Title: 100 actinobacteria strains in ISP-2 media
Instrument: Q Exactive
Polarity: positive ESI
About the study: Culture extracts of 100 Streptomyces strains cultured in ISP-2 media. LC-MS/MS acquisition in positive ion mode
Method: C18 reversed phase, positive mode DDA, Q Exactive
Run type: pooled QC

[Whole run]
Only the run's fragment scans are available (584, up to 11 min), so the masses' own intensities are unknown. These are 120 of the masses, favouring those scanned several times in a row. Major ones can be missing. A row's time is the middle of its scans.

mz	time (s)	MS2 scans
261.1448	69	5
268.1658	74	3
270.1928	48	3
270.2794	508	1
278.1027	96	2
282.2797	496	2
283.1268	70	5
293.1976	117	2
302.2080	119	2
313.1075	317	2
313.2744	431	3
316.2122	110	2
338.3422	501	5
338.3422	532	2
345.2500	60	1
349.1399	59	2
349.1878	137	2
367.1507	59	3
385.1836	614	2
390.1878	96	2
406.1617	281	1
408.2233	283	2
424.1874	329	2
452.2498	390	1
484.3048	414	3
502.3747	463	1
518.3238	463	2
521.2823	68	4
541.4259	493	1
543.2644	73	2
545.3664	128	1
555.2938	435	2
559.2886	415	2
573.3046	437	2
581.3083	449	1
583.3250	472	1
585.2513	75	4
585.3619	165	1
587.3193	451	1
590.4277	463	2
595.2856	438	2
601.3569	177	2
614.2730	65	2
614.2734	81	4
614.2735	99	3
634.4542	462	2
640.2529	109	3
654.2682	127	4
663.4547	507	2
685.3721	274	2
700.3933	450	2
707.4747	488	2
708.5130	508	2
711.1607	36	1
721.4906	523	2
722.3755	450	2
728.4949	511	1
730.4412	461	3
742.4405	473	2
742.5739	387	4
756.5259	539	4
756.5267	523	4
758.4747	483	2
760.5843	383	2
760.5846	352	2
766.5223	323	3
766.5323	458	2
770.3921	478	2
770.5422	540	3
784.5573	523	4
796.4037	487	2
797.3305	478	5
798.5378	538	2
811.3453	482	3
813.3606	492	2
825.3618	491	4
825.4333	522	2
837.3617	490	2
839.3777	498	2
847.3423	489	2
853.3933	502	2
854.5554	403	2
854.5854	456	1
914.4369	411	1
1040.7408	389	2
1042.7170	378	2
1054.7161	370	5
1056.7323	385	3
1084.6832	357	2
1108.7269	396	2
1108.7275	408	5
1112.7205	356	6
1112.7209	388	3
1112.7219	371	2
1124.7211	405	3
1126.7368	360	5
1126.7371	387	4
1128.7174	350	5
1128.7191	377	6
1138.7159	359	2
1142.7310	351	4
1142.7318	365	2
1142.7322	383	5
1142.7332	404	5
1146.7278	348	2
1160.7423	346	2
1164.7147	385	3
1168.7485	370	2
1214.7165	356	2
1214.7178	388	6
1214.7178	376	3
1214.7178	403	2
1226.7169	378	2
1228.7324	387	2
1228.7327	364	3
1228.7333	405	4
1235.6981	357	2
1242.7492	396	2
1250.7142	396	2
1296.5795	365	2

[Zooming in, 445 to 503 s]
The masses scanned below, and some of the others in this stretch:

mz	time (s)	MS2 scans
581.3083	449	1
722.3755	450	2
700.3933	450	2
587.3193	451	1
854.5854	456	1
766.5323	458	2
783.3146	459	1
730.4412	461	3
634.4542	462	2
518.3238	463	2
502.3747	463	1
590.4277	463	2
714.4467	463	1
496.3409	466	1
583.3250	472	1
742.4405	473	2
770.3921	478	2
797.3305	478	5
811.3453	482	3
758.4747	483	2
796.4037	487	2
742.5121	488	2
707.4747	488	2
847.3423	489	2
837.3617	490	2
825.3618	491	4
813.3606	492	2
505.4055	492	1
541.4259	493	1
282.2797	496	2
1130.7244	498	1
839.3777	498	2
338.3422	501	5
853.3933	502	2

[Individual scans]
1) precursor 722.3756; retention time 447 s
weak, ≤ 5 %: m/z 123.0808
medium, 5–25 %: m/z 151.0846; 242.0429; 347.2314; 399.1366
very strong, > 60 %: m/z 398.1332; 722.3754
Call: Tentatively CCCCCCCC(OC(=O)C(CCCCNC=O)NC(=O)c1nc(-c2ccccc2O)oc1C)C(C)(C)C(=O)NC1CCCCN(O)C1=O or a related isomer (C36H53N5O9, [M+Na]+). (p = 0.52).
Structure candidates for C36H53N5O9 [M+Na]+, most likely first:
CCCCCCCC(OC(=O)C(CCCCNC=O)NC(=O)c1nc(-c2ccccc2O)oc1C)C(C)(C)C(=O)NC1CCCCN(O)C1=O, p=0.41
CCCCCCCCC(OC(=O)C(CCCCNC=O)NC(=O)c1nc(-c2ccccc2O)oc1C)C(C)C(=O)NC1CCCCN(O)C1=O (in silico), p=0.03
none of these, p=0.56
Annotated peaks:
123.0808: C8H11O+
151.0846: C6H12N2NaO+
242.0429: C11H9NNaO4+
347.2314: C18H32N2NaO3+
398.1332: C18H21N3NaO6+
722.3754: precursor

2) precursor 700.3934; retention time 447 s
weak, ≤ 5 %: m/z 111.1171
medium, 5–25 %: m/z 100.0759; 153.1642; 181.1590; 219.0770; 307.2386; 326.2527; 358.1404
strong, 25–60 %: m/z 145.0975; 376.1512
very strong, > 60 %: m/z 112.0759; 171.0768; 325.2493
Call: Comes out with scan 1, and together they fit one molecule, C36H53N5O9, as [M+Na]+ there and [M+H]+ here. Tentatively CCCCCCCC(OC(=O)C(CCCCNC=O)NC(=O)c1nc(-c2ccccc2O)oc1C)C(C)(C)C(=O)NC1CCCCN(O)C1=O or a related isomer (C36H53N5O9, [M+H]+). (p = 0.51). Class: Carboxylic acids and derivatives.
Structure candidates for C36H53N5O9 [M+H]+, most likely first:
CCCCCCCC(OC(=O)C(CCCCNC=O)NC(=O)c1nc(-c2ccccc2O)oc1C)C(C)(C)C(=O)NC1CCCCN(O)C1=O, p=0.29
none of these, p=0.71
Annotated peaks:
100.0759: C5H10NO+
111.1171: C8H15+
112.0759: C6H10NO+
145.0975: C6H13N2O2+
153.1642: C11H21+
171.0768: C7H11N2O3+
181.1590: C12H21O+
219.0770: C11H11N2O3+
307.2386: C18H31N2O2+
325.2493: C18H33N2O3+
358.1404: C18H20N3O5+
376.1512: C18H22N3O6+

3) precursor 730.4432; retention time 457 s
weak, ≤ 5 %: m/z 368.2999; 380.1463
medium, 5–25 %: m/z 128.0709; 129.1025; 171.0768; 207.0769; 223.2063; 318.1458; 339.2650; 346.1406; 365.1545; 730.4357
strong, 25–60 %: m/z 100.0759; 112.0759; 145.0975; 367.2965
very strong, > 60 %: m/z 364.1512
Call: Fragments with one fitting formula: 171.0768 C7H11N2O3+, 145.0975 C6H13N2O2+, 129.1025 C6H13N2O+, 128.0709 C6H10NO2+, 112.0759 C6H10NO+, 100.0759 C5H10NO+. Formula candidates: C43H60N3O7+ 0.11.

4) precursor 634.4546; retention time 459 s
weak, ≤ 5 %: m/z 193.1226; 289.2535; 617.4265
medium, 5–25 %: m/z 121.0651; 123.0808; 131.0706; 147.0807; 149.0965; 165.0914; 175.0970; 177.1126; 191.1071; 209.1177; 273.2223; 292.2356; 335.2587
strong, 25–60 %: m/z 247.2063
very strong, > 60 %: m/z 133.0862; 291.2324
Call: Tentatively Nonoxynol-9, CCCCCCCCCc1ccc(OCCOCCOCCOCCOCCOCCOCCOCCOCCO)cc1 (C33H60O10, [M+NH4]+). (p = 0.52). Class: Phenol ethers.
Structure candidates for C33H60O10 [M+NH4]+, most likely first:
Nonoxynol-9, CCCCCCCCCc1ccc(OCCOCCOCCOCCOCCOCCOCCOCCOCCO)cc1, p=0.52
CCC(C)CCC(CC)c1ccc(OCCOCCOCCOCCOCCOCCOCCOCCOCCO)cc1, p=0.07
CCC(C)CC(C)(CC)c1ccc(OCCOCCOCCOCCOCCOCCOCCOCCOCCO)cc1, p=0.06
CCCCCCC(C)(C)c1ccc(OCCOCCOCCOCCOCCOCCOCCOCCOCCO)cc1, p=0.05
none of these, p=0.30
Annotated peaks:
121.0651: C8H9O+
123.0808: C8H11O+
131.0706: C6H11O3+
133.0862: C6H13O3+
147.0807: C10H11O+
149.0965: C10H13O+
165.0914: C10H13O2+
175.0970: C8H15O4+
177.1126: C8H17O4+
191.1071: C12H15O2+
193.1226: C12H17O2+
209.1177: C12H17O3+
247.2063: C17H27O+
273.2223: C19H29O+
289.2535: C20H33O+
291.2324: C19H31O2+
335.2587: C21H35O3+
617.4265: C33H61O10+

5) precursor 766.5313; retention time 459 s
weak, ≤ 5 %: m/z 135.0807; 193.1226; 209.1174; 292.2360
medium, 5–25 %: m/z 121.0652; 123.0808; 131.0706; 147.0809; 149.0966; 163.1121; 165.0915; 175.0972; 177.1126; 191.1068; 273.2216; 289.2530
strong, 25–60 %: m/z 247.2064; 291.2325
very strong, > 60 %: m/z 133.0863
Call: Tentatively CCCCCCCCCc1ccc(OCCOCCOCCOCCOCCOCCOCCOCCOCCOCCOCCOCCO)cc1 or a related isomer (C39H72O13, [M+NH4]+). (p = 0.52). Class: Phenol ethers.
Structure candidates for C39H72O13 [M+NH4]+, most likely first:
CCCCCCCCCc1ccc(OCCOCCOCCOCCOCCOCCOCCOCCOCCOCCOCCOCCO)cc1, p=0.36
CCC(C)CCC(CC)c1ccc(OCCOCCOCCOCCOCCOCCOCCOCCOCCOCCOCCOCCO)cc1, p=0.04
CCCCCCC(C)(C)c1ccc(OCCOCCOCCOCCOCCOCCOCCOCCOCCOCCOCCOCCO)cc1, p=0.03
none of these, p=0.57
Annotated peaks:
121.0652: C8H9O+
123.0808: C8H11O+
131.0706: C6H11O3+
133.0863: C6H13O3+
135.0807: C9H11O+
147.0809: C10H11O+
149.0966: C10H13O+
163.1121: C11H15O+
165.0915: C10H13O2+
175.0972: C8H15O4+
177.1126: C8H17O4+
191.1068: C12H15O2+
193.1226: C12H17O2+
209.1174: C12H17O3+
247.2064: C17H27O+
273.2216: C19H29O+
289.2530: C20H33O+
291.2325: C19H31O2+

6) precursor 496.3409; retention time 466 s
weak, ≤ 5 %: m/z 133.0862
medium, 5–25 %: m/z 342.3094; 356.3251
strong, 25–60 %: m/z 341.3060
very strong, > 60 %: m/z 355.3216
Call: lysophosphatidylethanolamine; LPE 19:0; C24H50NO7P; [M+H]+.
Annotated peaks:
341.3060: C21H41O3+
355.3216: C22H43O3+

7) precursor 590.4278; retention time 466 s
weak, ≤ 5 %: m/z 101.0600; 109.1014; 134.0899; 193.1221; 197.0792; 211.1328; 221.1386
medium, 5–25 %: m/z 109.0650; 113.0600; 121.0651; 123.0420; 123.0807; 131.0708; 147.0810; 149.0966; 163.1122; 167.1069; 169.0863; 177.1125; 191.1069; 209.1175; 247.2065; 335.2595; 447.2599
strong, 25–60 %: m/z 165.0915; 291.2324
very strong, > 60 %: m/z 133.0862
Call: Tentatively CCCCCCCCCc1ccc(OCCOCCOCCOCCOCCOCCOCCOCCO)cc1 or a related isomer (C31H56O9, [M+NH4]+). (p = 0.52).
Structure candidates for C31H56O9 [M+NH4]+, most likely first:
CCCCCCCCCc1ccc(OCCOCCOCCOCCOCCOCCOCCOCCO)cc1, p=0.32
CCCCCCC(C)(C)c1ccc(OCCOCCOCCOCCOCCOCCOCCOCCO)cc1, p=0.06
CCC(C)CCC(CC)c1ccc(OCCOCCOCCOCCOCCOCCOCCOCCO)cc1, p=0.04
CCCCC(CCCC)c1ccc(OCCOCCOCCOCCOCCOCCOCCOCCO)cc1, p=0.04
CCCCCC(C)(CC)c1ccc(OCCOCCOCCOCCOCCOCCOCCOCCO)cc1, p=0.03
none of these, p=0.51
Annotated peaks:
101.0600: C5H9O2+
109.0650: C7H9O+
109.1014: C8H13+
113.0600: C6H9O2+
121.0651: C8H9O+
123.0807: C8H11O+
131.0708: C6H11O3+
147.0810: C10H11O+
149.0966: C10H13O+
163.1122: C11H15O+
165.0915: C10H13O2+
167.1069: C10H15O2+
169.0863: C9H13O3+
191.1069: C12H15O2+
193.1221: C12H17O2+
209.1175: C12H17O3+
211.1328: C12H19O3+
247.2065: C17H27O+
291.2324: C19H31O2+
447.2599: C22H39O9+

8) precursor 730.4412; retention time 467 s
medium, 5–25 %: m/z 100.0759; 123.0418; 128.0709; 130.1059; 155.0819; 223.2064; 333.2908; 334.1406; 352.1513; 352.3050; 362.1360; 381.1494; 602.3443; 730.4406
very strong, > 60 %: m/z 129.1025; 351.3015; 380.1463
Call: Likely formula C38H59N5O9 ([M+H]+, ion C38H60N5O9+). (p = 0.81).
Annotated peaks:
100.0759: C5H10NO+
128.0709: C6H10NO2+
129.1025: C6H13N2O+
155.0819: C7H11N2O2+
223.2064: C15H27O+
333.2908: C21H37N2O+
334.1406: C16H20N3O5+
351.3015: C21H39N2O2+
352.1513: C16H22N3O6+
362.1360: C17H20N3O6+
380.1463: C17H22N3O7+
602.3443: C32H48N3O8+
730.4406: precursor

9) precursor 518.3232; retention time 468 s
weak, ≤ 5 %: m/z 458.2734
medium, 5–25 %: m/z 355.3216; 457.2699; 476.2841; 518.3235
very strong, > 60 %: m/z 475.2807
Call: Elutes with scan 6, and together they fit one molecule, C24H50NO7P, as [M+H]+ there and [M+Na]+ here. Tentatively the lipid LPE 19:0 (C24H50NO7P, [M+Na]+). (p = 0.65).
Annotated peaks:
355.3216: C22H43O3+
457.2699: C22H43NaO6P+
475.2807: C22H45NaO7P+
518.3235: precursor

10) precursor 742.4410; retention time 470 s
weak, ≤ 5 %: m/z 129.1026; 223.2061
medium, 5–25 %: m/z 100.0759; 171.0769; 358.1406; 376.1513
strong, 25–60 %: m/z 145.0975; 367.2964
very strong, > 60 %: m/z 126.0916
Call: Ion formula probably C39H60N5O9+. (p = 0.81). Class: Carboxylic acids and derivatives.
Annotated peaks:
100.0759: C5H10NO+
126.0916: C7H12NO+
129.1026: C6H13N2O+
145.0975: C6H13N2O2+
171.0769: C7H11N2O3+
223.2061: C15H27O+
358.1406: C18H20N3O5+
367.2964: C21H39N2O3+
376.1513: C18H22N3O6+

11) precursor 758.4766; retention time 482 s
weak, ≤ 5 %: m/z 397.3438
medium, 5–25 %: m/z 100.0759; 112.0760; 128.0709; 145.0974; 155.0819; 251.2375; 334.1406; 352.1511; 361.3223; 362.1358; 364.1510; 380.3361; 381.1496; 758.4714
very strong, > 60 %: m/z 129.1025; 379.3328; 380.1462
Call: Fragments with one fitting formula: 155.0819 C7H11N2O2+, 145.0974 C6H13N2O2+, 129.1025 C6H13N2O+, 128.0709 C6H10NO2+, 112.0760 C6H10NO+, 100.0759 C5H10NO+.

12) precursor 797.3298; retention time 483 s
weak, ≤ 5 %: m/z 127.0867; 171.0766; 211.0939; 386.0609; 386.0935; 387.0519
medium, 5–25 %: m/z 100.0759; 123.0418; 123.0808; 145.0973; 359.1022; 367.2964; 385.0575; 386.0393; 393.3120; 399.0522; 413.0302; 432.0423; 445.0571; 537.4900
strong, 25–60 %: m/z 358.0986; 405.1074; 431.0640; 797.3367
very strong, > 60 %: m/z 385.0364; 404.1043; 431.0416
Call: Fragments with one fitting formula: 145.0973 C6H13N2O2+, 123.0808 C8H11O+, 100.0759 C5H10NO+.

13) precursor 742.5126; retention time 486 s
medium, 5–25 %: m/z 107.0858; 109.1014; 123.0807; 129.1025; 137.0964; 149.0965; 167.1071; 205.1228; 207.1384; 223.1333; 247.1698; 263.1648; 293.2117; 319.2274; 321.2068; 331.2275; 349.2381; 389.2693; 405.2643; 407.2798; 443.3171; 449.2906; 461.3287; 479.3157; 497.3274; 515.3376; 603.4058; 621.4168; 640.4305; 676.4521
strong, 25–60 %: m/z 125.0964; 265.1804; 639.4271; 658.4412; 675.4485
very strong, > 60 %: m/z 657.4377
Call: Tentatively Nigericin, COC1CC(CC2CCC(C)C(C(C)C(=O)O)O2)OC2(OC(C)(C3CCC(C)(C4OC(C5OC(O)(CO)C(C)CC5C)CC4C)O3)CC2C)C1C (C40H68O11, [M+NH4]+). (p = 0.53).
Structure candidates for C40H68O11 [M+NH4]+, most likely first:
Nigericin, COC1CC(CC2CCC(C)C(C(C)C(=O)O)O2)OC2(OC(C)(C3CCC(C)(C4OC(C5OC(O)(CO)C(C)CC5C)CC4C)O3)CC2C)C1C, p=0.53
Abierixin, COC1CC(CC(O)CCC(C)C=C(C)C(=O)O)OC2(OC(C)(C3CCC(C)(C4OC(C5OC(O)(CO)C(C)CC5C)CC4C)O3)CC2C)C1C, p=0.14
none of these, p=0.33
Annotated peaks:
107.0858: C8H11+
109.1014: C8H13+
123.0807: C8H11O+
125.0964: C8H13O+
137.0964: C9H13O+
149.0965: C10H13O+
167.1071: C10H15O2+
205.1228: C13H17O2+
207.1384: C13H19O2+
223.1333: C13H19O3+
247.1698: C16H23O2+
263.1648: C16H23O3+
265.1804: C16H25O3+
293.2117: C18H29O3+
319.2274: C20H31O3+
321.2068: C19H29O4+
331.2275: C21H31O3+
349.2381: C21H33O4+
389.2693: C24H37O4+
405.2643: C24H37O5+
407.2798: C24H39O5+
449.2906: C26H41O6+
639.4271: C39H59O7+
657.4377: C39H61O8+
675.4485: C39H63O9+

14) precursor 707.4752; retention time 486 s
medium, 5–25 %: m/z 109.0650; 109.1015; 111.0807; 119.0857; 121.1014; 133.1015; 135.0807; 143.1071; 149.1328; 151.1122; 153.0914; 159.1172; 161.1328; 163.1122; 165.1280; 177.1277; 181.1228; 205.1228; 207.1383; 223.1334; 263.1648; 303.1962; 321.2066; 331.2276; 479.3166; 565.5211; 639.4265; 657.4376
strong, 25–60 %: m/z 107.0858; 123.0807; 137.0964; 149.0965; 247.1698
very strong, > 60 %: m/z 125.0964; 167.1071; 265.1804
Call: The ion is C40H67O10+. (p = 1.00).
Structure candidates, most likely first:
Nigericin, COC1CC(CC2CCC(C)C(C(C)C(=O)O)O2)OC2(OC(C)(C3CCC(C)(C4OC(C5OC(O)(CO)C(C)CC5C)CC4C)O3)CC2C)C1C as [M+H-H2O]+, p=0.20
COC1CC(CC2CCC(C)C(C(C)C(=O)O)O2)OC2(OC(C)(C3CCC(C)(C4OC(C5OC(C=O)C(C)CC5C)CC4C)O3)CC2C)C1C as [M+H]+, p=0.08
Abierixin, COC1CC(CC(O)CCC(C)C=C(C)C(=O)O)OC2(OC(C)(C3CCC(C)(C4OC(C5OC(O)(CO)C(C)CC5C)CC4C)O3)CC2C)C1C as [M+H-H2O]+, p=0.06
none of these, p=0.66
Annotated peaks:
107.0858: C8H11+
109.0650: C7H9O+
109.1015: C8H13+
111.0807: C7H11O+
119.0857: C9H11+
121.1014: C9H13+
123.0807: C8H11O+
125.0964: C8H13O+
133.1015: C10H13+
135.0807: C9H11O+
137.0964: C9H13O+
143.1071: C8H15O2+
149.0965: C10H13O+
149.1328: C11H17+
151.1122: C10H15O+
153.0914: C9H13O2+
159.1172: C12H15+
161.1328: C12H17+
163.1122: C11H15O+
165.1280: C11H17O+
167.1071: C10H15O2+
177.1277: C12H17O+
181.1228: C11H17O2+
205.1228: C13H17O2+
207.1383: C13H19O2+
223.1334: C13H19O3+
247.1698: C16H23O2+
263.1648: C16H23O3+
265.1804: C16H25O3+
303.1962: C19H27O3+
321.2066: C19H29O4+
331.2276: C21H31O3+
639.4265: C39H59O7+
657.4376: C39H61O8+

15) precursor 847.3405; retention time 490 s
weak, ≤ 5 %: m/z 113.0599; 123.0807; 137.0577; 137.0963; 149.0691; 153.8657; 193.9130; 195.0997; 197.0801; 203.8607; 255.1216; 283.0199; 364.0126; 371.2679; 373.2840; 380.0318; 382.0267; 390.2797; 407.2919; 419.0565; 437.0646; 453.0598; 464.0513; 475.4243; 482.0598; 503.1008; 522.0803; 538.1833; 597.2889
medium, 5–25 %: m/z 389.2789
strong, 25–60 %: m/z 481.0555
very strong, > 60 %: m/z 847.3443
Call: Fragments with one fitting formula: 137.0963 C9H13O+, 113.0599 C6H9O2+.

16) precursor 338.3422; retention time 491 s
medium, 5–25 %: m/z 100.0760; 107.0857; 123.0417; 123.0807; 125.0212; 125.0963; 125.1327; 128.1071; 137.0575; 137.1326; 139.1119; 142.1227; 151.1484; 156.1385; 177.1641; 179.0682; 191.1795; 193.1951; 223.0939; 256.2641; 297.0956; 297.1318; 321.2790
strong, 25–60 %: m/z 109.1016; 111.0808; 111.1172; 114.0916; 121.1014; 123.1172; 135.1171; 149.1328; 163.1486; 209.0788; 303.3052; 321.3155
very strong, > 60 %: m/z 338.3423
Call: Tentatively the lipid FA 22:1 amide (C22H43NO, [M+H]+). (p = 0.58).
Annotated peaks:
100.0760: C5H10NO+
107.0857: C8H11+
109.1016: C8H13+
111.0808: C7H11O+
111.1172: C8H15+
114.0916: C6H12NO+
121.1014: C9H13+
123.0807: C8H11O+
123.1172: C9H15+
125.0963: C8H13O+
125.1327: C9H17+
128.1071: C7H14NO+
135.1171: C10H15+
137.1326: C10H17+
139.1119: C9H15O+
142.1227: C8H16NO+
149.1328: C11H17+
151.1484: C11H19+
156.1385: C9H18NO+
163.1486: C12H19+
177.1641: C13H21+
193.1951: C14H25+
256.2641: C16H34NO+
303.3052: C22H39+
321.3155: C22H41O+
338.3423: precursor

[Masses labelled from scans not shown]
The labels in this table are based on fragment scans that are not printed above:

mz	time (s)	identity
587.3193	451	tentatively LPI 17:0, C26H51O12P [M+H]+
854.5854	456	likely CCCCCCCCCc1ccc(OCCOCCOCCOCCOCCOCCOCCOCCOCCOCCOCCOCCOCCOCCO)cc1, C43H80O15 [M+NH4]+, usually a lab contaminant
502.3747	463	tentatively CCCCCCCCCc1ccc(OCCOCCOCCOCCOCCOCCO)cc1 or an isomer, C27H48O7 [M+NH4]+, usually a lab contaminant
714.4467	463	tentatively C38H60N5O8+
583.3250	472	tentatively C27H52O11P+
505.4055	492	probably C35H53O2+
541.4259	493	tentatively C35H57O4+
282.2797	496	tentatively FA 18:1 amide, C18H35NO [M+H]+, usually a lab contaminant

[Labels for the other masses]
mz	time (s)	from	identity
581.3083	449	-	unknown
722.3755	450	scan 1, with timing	probably [M+Na]+ of the molecule that gives 700.3933 (C36H53N5O9)
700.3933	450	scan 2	tentatively CCCCCCCC(OC(=O)C(CCCCNC=O)NC(=O)c1nc(-c2ccccc2O)oc1C)C(C)(C)C(=O)NC1CCCCN(O)C1=O or an isomer, C36H53N5O9 [M+H]+
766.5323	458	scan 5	tentatively CCCCCCCCCc1ccc(OCCOCCOCCOCCOCCOCCOCCOCCOCCOCCOCCOCCO)cc1 or an isomer, C39H72O13 [M+NH4]+, usually a lab contaminant
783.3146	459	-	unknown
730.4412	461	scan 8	probably C38H59N5O9 [M+H]+
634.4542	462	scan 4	tentatively Nonoxynol-9, C33H60O10 [M+NH4]+, usually a lab contaminant
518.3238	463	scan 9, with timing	probably [M+Na]+ of the molecule that gives 496.3409 (LPE 19:0)
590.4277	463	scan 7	tentatively CCCCCCCCCc1ccc(OCCOCCOCCOCCOCCOCCOCCOCCO)cc1 or an isomer, C31H56O9 [M+NH4]+, usually a lab contaminant
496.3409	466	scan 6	LPE 19:0, C24H50NO7P [M+H]+
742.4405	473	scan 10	tentatively C39H60N5O9+
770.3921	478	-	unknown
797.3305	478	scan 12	unknown
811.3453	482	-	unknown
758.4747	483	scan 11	unknown
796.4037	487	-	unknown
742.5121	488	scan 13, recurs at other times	tentatively Nigericin, C40H68O11 [M+NH4]+ (perhaps background, or a peak's tail)
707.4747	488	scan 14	C40H67O10+
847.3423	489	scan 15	unknown
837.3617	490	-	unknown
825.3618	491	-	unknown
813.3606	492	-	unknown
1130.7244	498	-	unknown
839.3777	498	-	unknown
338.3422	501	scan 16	tentatively FA 22:1 amide, C22H43NO [M+H]+, usually a lab contaminant
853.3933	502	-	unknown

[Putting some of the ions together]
- At 450 s, 2 masses probably come from one molecule, tentatively CCCCCCCC(OC(=O)C(CCCCNC=O)NC(=O)c1nc(-c2ccccc2O)oc1C)C(C)(C)C(=O)NC1CCCCN(O)C1=O or an isomer (C36H53N5O9): 700.3933 [M+H]+ and 722.3755 [M+Na]+.
- At 466 s, 2 masses probably come from one molecule, LPE 19:0 (C24H50NO7P): 496.3409 [M+H]+ and 518.3238 [M+Na]+.